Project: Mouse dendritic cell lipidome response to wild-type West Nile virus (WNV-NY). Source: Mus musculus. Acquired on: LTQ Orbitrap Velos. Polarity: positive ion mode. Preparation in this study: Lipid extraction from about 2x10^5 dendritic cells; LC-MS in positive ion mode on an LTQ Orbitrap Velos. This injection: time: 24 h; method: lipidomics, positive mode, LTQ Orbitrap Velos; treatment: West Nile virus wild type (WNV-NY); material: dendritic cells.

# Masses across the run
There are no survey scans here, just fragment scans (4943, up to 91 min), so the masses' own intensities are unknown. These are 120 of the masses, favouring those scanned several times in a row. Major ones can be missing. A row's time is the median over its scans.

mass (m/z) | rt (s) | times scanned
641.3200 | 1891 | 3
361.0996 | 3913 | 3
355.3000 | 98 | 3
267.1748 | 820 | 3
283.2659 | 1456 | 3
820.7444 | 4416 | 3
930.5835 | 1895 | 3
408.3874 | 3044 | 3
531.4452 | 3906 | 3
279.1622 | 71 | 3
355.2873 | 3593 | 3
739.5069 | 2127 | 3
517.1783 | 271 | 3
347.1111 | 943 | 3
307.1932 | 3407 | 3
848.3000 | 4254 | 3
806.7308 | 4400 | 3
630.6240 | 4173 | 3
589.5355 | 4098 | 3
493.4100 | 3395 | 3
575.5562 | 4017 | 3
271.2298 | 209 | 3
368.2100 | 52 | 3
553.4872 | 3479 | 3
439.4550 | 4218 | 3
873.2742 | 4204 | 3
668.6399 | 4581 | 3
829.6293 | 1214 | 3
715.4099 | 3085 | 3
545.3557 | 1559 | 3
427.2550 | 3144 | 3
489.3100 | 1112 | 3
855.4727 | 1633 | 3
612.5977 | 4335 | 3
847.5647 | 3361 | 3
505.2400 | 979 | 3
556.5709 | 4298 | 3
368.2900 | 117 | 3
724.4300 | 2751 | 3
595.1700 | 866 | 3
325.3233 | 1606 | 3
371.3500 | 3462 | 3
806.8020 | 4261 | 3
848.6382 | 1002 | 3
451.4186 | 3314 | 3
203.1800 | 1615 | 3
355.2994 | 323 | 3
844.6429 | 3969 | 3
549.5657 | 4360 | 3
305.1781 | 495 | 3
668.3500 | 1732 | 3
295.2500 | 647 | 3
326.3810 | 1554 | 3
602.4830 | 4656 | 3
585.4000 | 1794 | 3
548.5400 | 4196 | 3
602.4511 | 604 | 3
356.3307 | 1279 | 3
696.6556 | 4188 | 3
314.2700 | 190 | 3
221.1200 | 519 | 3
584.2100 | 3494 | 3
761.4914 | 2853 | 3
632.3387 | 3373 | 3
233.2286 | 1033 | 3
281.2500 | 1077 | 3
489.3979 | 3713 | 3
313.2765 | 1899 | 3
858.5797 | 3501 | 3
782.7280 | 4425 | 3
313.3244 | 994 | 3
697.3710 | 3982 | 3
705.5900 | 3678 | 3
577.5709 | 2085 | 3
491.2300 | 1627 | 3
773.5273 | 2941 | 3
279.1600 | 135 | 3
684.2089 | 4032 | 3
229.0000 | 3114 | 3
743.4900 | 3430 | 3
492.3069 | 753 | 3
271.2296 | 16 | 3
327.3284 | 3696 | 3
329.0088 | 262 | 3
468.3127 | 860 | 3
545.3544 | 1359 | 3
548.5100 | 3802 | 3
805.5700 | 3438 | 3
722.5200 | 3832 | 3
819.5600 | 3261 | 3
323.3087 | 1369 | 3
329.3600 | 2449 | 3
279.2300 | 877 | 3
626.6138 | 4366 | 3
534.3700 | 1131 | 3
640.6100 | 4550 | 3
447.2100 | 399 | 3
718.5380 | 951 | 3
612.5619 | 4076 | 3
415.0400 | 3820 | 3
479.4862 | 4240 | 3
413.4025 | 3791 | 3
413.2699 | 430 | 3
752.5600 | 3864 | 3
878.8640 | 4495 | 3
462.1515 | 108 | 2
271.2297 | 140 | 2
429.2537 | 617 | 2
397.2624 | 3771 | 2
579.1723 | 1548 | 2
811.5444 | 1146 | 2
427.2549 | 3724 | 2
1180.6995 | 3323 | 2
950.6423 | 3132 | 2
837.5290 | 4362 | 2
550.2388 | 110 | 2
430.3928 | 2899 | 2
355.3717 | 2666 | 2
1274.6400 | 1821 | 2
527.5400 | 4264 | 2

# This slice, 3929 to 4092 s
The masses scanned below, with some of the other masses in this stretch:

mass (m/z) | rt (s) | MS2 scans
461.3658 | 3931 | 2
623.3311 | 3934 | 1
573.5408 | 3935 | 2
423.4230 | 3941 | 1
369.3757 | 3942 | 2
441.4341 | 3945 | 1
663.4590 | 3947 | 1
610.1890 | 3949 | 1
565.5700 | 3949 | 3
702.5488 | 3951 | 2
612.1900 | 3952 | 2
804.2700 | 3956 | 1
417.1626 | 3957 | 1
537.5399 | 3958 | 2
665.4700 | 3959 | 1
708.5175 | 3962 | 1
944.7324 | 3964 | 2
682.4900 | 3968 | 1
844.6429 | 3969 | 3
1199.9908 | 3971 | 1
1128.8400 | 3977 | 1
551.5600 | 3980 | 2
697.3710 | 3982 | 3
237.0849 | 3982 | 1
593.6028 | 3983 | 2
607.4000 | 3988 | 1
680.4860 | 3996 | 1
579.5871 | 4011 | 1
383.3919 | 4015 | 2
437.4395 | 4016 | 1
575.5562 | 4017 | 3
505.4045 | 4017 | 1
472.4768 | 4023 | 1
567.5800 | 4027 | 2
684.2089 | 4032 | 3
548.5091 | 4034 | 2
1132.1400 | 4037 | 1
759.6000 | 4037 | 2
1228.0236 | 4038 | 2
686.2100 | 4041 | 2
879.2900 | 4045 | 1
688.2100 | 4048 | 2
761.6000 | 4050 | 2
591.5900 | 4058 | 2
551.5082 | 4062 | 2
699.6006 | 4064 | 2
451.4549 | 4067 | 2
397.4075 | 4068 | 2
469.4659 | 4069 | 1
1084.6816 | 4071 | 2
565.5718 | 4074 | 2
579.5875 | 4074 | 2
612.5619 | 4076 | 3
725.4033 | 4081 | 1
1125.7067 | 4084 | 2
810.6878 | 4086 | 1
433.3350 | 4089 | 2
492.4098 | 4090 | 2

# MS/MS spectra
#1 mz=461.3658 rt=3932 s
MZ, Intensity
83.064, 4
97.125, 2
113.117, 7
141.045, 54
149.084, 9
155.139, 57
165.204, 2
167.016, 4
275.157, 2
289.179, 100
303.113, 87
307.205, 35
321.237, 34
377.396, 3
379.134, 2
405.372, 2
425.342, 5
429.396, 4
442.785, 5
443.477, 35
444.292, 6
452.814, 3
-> Ion formula probably C29H49O4+. This scan alone may not settle the call. Some main peaks are unassigned, so the spectrum may be mixed.

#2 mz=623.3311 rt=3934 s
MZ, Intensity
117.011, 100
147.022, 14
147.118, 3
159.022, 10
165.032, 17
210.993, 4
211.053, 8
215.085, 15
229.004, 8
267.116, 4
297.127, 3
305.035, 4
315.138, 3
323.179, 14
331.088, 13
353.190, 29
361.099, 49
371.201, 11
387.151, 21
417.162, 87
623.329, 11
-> Tentative formulas, best first: C33H53O7P2+ 0.68. The first would be C33H52O7P2 as [M+H]+. If C33H53O7P2+: assigned ions: 417.162 C19H31O6P2+, 387.151 C18H29O5P2+, 361.099 C15H23O6P2+, 353.190 C19H30O4P+, 331.088 C14H21O5P2+, 323.179 C18H28O3P+, 305.035 C11H15O6P2+, 229.004 C5H11O6P2+, 215.085 C10H16O3P+, 211.053 C10H12O3P+, 210.993 C5H9O5P2+, 165.032 C5H10O4P+, 159.022 C6H8O3P+, 147.022 C5H8O3P+. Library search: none.

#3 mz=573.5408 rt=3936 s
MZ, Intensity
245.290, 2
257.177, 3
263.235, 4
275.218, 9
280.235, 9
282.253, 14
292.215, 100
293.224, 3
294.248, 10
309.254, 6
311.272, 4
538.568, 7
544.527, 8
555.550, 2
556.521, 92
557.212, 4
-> Composition C37H69N2O2+; not identified further. This scan alone may not settle the call.

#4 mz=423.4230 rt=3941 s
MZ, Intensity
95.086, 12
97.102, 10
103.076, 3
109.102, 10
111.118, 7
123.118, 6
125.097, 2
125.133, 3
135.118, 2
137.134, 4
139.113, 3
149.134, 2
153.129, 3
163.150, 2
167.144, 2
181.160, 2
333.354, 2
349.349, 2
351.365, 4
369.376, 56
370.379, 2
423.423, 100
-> Tentative formulas, best first: C28H55O2+ 0.87. The first would be C28H54O2 as [M+H]+. If C28H55O2+: peaks explained: 369.376 C24H49O2+, 351.365 C24H47O+, 333.354 C24H45+, 167.144 C11H19O+, 153.129 C10H17O+, 139.113 C9H15O+, 137.134 C10H17+, 135.118 C10H15+, 125.133 C9H17+, 123.118 C9H15+, 111.118 C8H15+, 109.102 C8H13+, 103.076 C5H11O2+, 97.102 C7H13+, 95.086 C7H11+. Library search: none.

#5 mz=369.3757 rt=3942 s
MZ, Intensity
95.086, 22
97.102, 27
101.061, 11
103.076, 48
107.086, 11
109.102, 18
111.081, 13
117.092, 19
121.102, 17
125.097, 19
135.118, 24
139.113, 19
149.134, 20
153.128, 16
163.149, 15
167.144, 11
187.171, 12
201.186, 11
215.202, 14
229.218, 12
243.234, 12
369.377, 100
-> Ion formula probably C24H49O2+. Likely class: Fatty Acyls.
Peak formulas, by exact mass: 369.377 C24H49O2+ (precursor) | 243.234 C15H31O2+ | 229.218 C14H29O2+ | 215.202 C13H27O2+ | 201.186 C12H25O2+ | 187.171 C11H23O2+ | 167.144 C11H19O+ | 163.149 C12H19+ | 153.128 C10H17O+ | 149.134 C11H17+ | 139.113 C9H15O+ | 135.118 C10H15+ | 125.097 C8H13O+ | 121.102 C9H13+ | 117.092 C6H13O2+ | 111.081 C7H11O+ | 109.102 C8H13+ | 107.086 C8H11+ | 103.076 C5H11O2+ | 101.061 C5H9O2+ | 97.102 C7H13+ | 95.086 C7H11+

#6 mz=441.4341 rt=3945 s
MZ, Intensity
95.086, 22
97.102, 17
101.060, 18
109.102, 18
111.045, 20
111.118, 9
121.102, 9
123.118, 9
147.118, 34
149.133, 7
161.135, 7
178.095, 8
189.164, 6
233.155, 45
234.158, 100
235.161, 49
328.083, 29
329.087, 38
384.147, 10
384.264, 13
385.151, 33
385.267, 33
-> By mass alone: 147.118 C11H15+, 123.118 C9H15+, 121.102 C9H13+, 111.118 C8H15+, 111.045 C6H7O2+, 109.102 C8H13+, 101.060 C5H9O2+, 97.102 C7H13+, 95.086 C7H11+. No confident formula. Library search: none.

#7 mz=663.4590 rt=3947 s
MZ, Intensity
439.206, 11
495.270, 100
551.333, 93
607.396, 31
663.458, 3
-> Likely Tris(2,4-di-tert-butylphenyl)phosphate, CC(C)(C)c1ccc(OP(=O)(Oc2ccc(C(C)(C)C)cc2C(C)(C)C)Oc2ccc(C(C)(C)C)cc2C(C)(C)C)c(C(C)(C)C)c1 (C42H63O4P, [M+H]+).
Chance of each structure for C42H63O4P [M+H]+: Tris(2,4-di-tert-butylphenyl)phosphate, CC(C)(C)c1ccc(OP(=O)(Oc2ccc(C(C)(C)C)cc2C(C)(C)C)Oc2ccc(C(C)(C)C)cc2C(C)(C)C)c(C(C)(C)C)c1 (0.80) | tris(3,5-ditert-butylphenyl) phosphate, CC(C)(C)c1cc(OP(=O)(Oc2cc(C(C)(C)C)cc(C(C)(C)C)c2)Oc2cc(C(C)(C)C)cc(C(C)(C)C)c2)cc(C(C)(C)C)c1 (0.04) | not listed (0.16)
Peak formulas, by exact mass: 663.458 C42H64O4P+ (precursor) | 607.396 C38H56O4P+ loss of C4H8 | 551.333 C34H48O4P+ | 495.270 C30H40O4P+ | 439.206 C26H32O4P+

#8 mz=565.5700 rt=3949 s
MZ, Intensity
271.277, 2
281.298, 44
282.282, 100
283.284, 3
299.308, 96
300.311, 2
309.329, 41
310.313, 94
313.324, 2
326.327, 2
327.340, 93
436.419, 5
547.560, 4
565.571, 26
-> [M+H]+ of C36H72N2O2; probably N-[2-(hexadecanoylamino)ethyl]octadecanamide, CCCCCCCCCCCCCCCCCC(=O)NCCNC(=O)CCCCCCCCCCCCCCC or a near isomer. Likely class: Fatty Acyls.
Peak formulas, by exact mass: 565.571 C36H73N2O2+ (precursor) | 547.560 C36H71N2O+ loss of H2O | 436.419 C28H54NO2+ | 327.340 C20H43N2O+ | 310.313 C20H40NO+ | 309.329 C20H41N2+ | 299.308 C18H39N2O+ | 282.282 C18H36NO+ | 281.298 C18H37N2+

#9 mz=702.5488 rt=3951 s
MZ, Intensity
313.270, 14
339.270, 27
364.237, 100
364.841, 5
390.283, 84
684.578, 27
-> Composition C39H77NO7P+; not identified further. This scan alone may not settle the call.

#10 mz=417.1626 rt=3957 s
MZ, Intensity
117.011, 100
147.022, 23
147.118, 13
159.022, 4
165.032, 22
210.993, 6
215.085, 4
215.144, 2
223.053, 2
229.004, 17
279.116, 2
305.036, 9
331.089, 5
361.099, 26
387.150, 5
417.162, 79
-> Tentatively CC(C)(C)c1ccc(OP2OCC3(COP(O)OC3)CO2)c(C(C)(C)C)c1 or a related isomer (C19H30O6P2, [M+H]+).
Chance of each structure for C19H30O6P2 [M+H]+: CC(C)(C)c1ccc(OP2OCC3(COP(O)OC3)CO2)c(C(C)(C)C)c1 (0.35) | CC(C)(C)c1cccc(C(C)(C)C)c1OP1OCC2(COP(O)OC2)CO1 (in silico) (0.03) | not listed (0.62)
Peak formulas, by exact mass: 417.162 C19H31O6P2+ (precursor) | 387.150 C18H29O5P2+ loss of CH2O | 361.099 C15H23O6P2+ loss of C4H8 | 331.089 C14H21O5P2+ loss of C5H10O | 305.036 C11H15O6P2+ | 229.004 C5H11O6P2+ | 210.993 C5H9O5P2+ | 159.022 C6H8O3P+ | 147.118 C11H15+ | 147.022 C5H8O3P+

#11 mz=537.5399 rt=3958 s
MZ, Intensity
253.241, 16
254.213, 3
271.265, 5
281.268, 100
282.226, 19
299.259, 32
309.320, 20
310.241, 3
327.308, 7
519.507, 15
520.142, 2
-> Composition C34H69N2O2+; not identified further. This scan alone may not settle the call. Some main peaks are unassigned, so the spectrum may be mixed.

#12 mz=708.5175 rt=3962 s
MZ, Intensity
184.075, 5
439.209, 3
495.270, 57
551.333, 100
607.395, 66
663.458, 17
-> Neutral losses: C2H7N to 663.458. Tentative formulas, best first: C44H71NO4P+ 0.15. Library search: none.

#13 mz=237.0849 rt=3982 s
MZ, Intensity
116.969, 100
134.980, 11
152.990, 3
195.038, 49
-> Likely calcium adduct ion: CaC8H21O3S+.

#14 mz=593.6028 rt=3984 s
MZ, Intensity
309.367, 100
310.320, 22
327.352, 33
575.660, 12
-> C38H77N2O2+; most likely C38H76N2O2 as [M+H]+. No structure assigned. Some main peaks are unassigned, so the spectrum may be mixed.

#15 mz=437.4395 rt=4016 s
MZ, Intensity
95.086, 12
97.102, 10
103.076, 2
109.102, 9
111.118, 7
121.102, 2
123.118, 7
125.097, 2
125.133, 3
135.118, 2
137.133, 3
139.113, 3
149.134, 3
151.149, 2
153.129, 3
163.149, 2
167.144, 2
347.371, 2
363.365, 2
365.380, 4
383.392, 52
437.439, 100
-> The ion is best explained as C29H57O2+.
Peak formulas, by exact mass: 437.439 C29H57O2+ (precursor) | 383.392 C25H51O2+ loss of C4H6 | 365.380 C25H49O+ loss of C4H8O | 363.365 C25H47O+ loss of C4H10O | 167.144 C11H19O+ | 163.149 C12H19+ | 153.129 C10H17O+ | 149.134 C11H17+ | 139.113 C9H15O+ | 137.133 C10H17+ | 135.118 C10H15+ | 125.133 C9H17+ | 125.097 C8H13O+ | 123.118 C9H15+ | 111.118 C8H15+ | 109.102 C8H13+ | 103.076 C5H11O2+ | 97.102 C7H13+ | 95.086 C7H11+

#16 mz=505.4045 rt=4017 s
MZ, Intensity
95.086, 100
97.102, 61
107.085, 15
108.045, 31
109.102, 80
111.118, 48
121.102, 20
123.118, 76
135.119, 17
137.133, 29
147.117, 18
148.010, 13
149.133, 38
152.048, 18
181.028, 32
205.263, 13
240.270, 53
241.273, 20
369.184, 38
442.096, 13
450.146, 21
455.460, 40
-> By mass alone: 147.117 C11H15+, 137.133 C10H17+, 123.118 C9H15+, 121.102 C9H13+, 111.118 C8H15+, 109.102 C8H13+, 108.045 C6H6NO+, 97.102 C7H13+, 95.086 C7H11+. Tentative formulas, best first: C30H53N2O4+ 0.45. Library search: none.

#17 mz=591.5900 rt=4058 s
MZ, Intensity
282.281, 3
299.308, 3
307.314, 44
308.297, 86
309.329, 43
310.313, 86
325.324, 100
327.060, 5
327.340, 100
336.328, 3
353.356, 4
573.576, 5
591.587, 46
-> Tentatively N-[2-[[(Z)-octadec-9-enoyl]amino]ethyl]octadecanamide, CCCCCCCCC=CCCCCCCCC(=O)NCCNC(=O)CCCCCCCCCCCCCCCCC or a related isomer (C38H74N2O2, [M+H]+). Likely class: Fatty Acyls.
Peak formulas, by exact mass: 591.587 C38H75N2O2+ (precursor) | 573.576 C38H73N2O+ loss of H2O | 353.356 C22H45N2O+ | 327.340 C20H43N2O+ | 325.324 C20H41N2O+ | 310.313 C20H40NO+ | 309.329 C20H41N2+ | 308.297 C20H38NO+ | 307.314 C20H39N2+

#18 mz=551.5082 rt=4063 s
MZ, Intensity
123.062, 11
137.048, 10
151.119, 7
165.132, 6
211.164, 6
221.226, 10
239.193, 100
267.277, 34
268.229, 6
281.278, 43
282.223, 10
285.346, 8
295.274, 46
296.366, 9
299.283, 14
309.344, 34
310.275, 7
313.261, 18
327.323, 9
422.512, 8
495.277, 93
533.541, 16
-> Composition C35H67O4+; not identified further. This scan alone may not settle the call. Some main peaks are unassigned, so the spectrum may be mixed.

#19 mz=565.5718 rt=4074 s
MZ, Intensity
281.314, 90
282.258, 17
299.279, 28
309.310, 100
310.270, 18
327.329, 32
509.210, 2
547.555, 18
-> Composition C36H73N2O2+; not identified further. This scan alone may not settle the call. Some main peaks are unassigned, so the spectrum may be mixed.

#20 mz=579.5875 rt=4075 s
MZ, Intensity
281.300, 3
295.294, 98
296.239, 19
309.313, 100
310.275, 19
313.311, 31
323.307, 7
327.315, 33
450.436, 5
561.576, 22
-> Composition C37H75N2O2+; not identified further. This scan alone may not settle the call.

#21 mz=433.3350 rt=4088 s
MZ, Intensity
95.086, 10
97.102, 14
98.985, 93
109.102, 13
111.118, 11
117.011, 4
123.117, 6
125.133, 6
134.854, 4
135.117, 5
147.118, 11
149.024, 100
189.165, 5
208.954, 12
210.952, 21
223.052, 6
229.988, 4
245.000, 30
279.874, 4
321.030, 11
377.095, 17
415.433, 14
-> By mass alone: 147.118 C11H15+, 125.133 C9H17+, 111.118 C8H15+, 109.102 C8H13+, 97.102 C7H13+, 95.086 C7H11+. No confident formula. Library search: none.

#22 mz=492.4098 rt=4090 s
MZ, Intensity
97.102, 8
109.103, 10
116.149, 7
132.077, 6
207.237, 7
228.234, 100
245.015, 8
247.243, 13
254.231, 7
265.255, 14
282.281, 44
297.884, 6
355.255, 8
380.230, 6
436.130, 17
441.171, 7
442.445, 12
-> Tentative formulas, best first: C30H54NO4+ 0.63. The first would be C30H53NO4 as [M+H]+. If C30H54NO4+: fragments: 282.281 C18H36NO+, 265.255 C18H33O+, 247.243 C18H31+, 228.234 C14H30NO+, 109.103 C8H13+, 97.102 C7H13+. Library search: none.

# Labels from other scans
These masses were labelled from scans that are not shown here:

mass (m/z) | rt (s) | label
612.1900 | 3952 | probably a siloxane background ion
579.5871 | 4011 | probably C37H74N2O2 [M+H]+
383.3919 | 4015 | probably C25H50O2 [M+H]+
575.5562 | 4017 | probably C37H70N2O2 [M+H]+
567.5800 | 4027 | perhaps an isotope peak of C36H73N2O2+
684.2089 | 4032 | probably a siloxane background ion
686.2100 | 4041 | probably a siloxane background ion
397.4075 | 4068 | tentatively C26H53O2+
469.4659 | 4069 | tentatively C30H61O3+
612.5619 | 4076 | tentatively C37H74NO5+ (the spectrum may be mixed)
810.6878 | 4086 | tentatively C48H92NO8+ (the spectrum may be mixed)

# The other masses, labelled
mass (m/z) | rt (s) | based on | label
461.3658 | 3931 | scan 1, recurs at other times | tentatively C29H49O4+ (the spectrum may be mixed) (perhaps background, or a peak's tail)
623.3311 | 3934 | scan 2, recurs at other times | unknown (perhaps background, or a peak's tail)
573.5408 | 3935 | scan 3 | probably C37H69N2O2+
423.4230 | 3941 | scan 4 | unknown
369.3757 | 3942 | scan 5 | tentatively C24H49O2+
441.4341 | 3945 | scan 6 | unknown
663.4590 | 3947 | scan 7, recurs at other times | likely Tris(2,4-di-tert-butylphenyl)phosphate, C42H63O4P [M+H]+, usually a lab contaminant (perhaps background, or a peak's tail)
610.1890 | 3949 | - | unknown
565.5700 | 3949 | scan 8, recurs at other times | likely N-[2-(hexadecanoylamino)ethyl]octadecanamide or an isomer, C36H72N2O2 [M+H]+, usually a lab contaminant (perhaps background, or a peak's tail)
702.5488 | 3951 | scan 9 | probably C39H77NO7P+
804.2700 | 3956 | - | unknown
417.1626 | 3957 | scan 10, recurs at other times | tentatively CC(C)(C)c1ccc(OP2OCC3(COP(O)OC3)CO2)c(C(C)(C)C)c1 or an isomer, C19H30O6P2 [M+H]+, usually a lab contaminant (perhaps background, or a peak's tail)
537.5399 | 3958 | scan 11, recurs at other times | probably C34H69N2O2+ (the spectrum may be mixed) (perhaps background, or a peak's tail)
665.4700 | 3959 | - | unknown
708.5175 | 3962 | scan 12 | unknown
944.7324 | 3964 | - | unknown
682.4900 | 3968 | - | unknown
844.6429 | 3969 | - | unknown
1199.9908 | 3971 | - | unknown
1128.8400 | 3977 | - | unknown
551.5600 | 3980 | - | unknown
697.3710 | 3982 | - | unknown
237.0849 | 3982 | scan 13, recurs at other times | probably a calcium adduct ion (perhaps background, or a peak's tail)
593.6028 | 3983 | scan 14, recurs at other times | probably C38H76N2O2 [M+H]+ (the spectrum may be mixed) (perhaps background, or a peak's tail)
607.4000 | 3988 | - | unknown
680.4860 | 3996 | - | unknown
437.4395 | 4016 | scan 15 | C29H57O2+
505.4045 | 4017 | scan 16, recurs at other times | unknown (perhaps background, or a peak's tail)
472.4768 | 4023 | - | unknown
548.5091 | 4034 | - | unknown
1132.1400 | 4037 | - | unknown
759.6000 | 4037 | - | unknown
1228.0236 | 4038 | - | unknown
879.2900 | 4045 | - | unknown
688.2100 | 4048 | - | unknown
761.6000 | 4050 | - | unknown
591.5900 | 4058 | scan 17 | tentatively N-[2-[[(Z)-octadec-9-enoyl]amino]ethyl]octadecanamide or an isomer, C38H74N2O2 [M+H]+, usually a lab contaminant
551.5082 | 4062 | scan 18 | probably C35H67O4+ (the spectrum may be mixed)
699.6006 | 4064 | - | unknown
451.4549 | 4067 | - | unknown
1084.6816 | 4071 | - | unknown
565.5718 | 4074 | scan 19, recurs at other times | probably C36H73N2O2+ (the spectrum may be mixed) (perhaps background, or a peak's tail)
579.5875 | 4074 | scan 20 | probably C37H75N2O2+
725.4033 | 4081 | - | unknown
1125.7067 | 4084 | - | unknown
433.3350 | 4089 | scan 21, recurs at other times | unknown (perhaps background, or a peak's tail)
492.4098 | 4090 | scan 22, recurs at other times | unknown (perhaps background, or a peak's tail)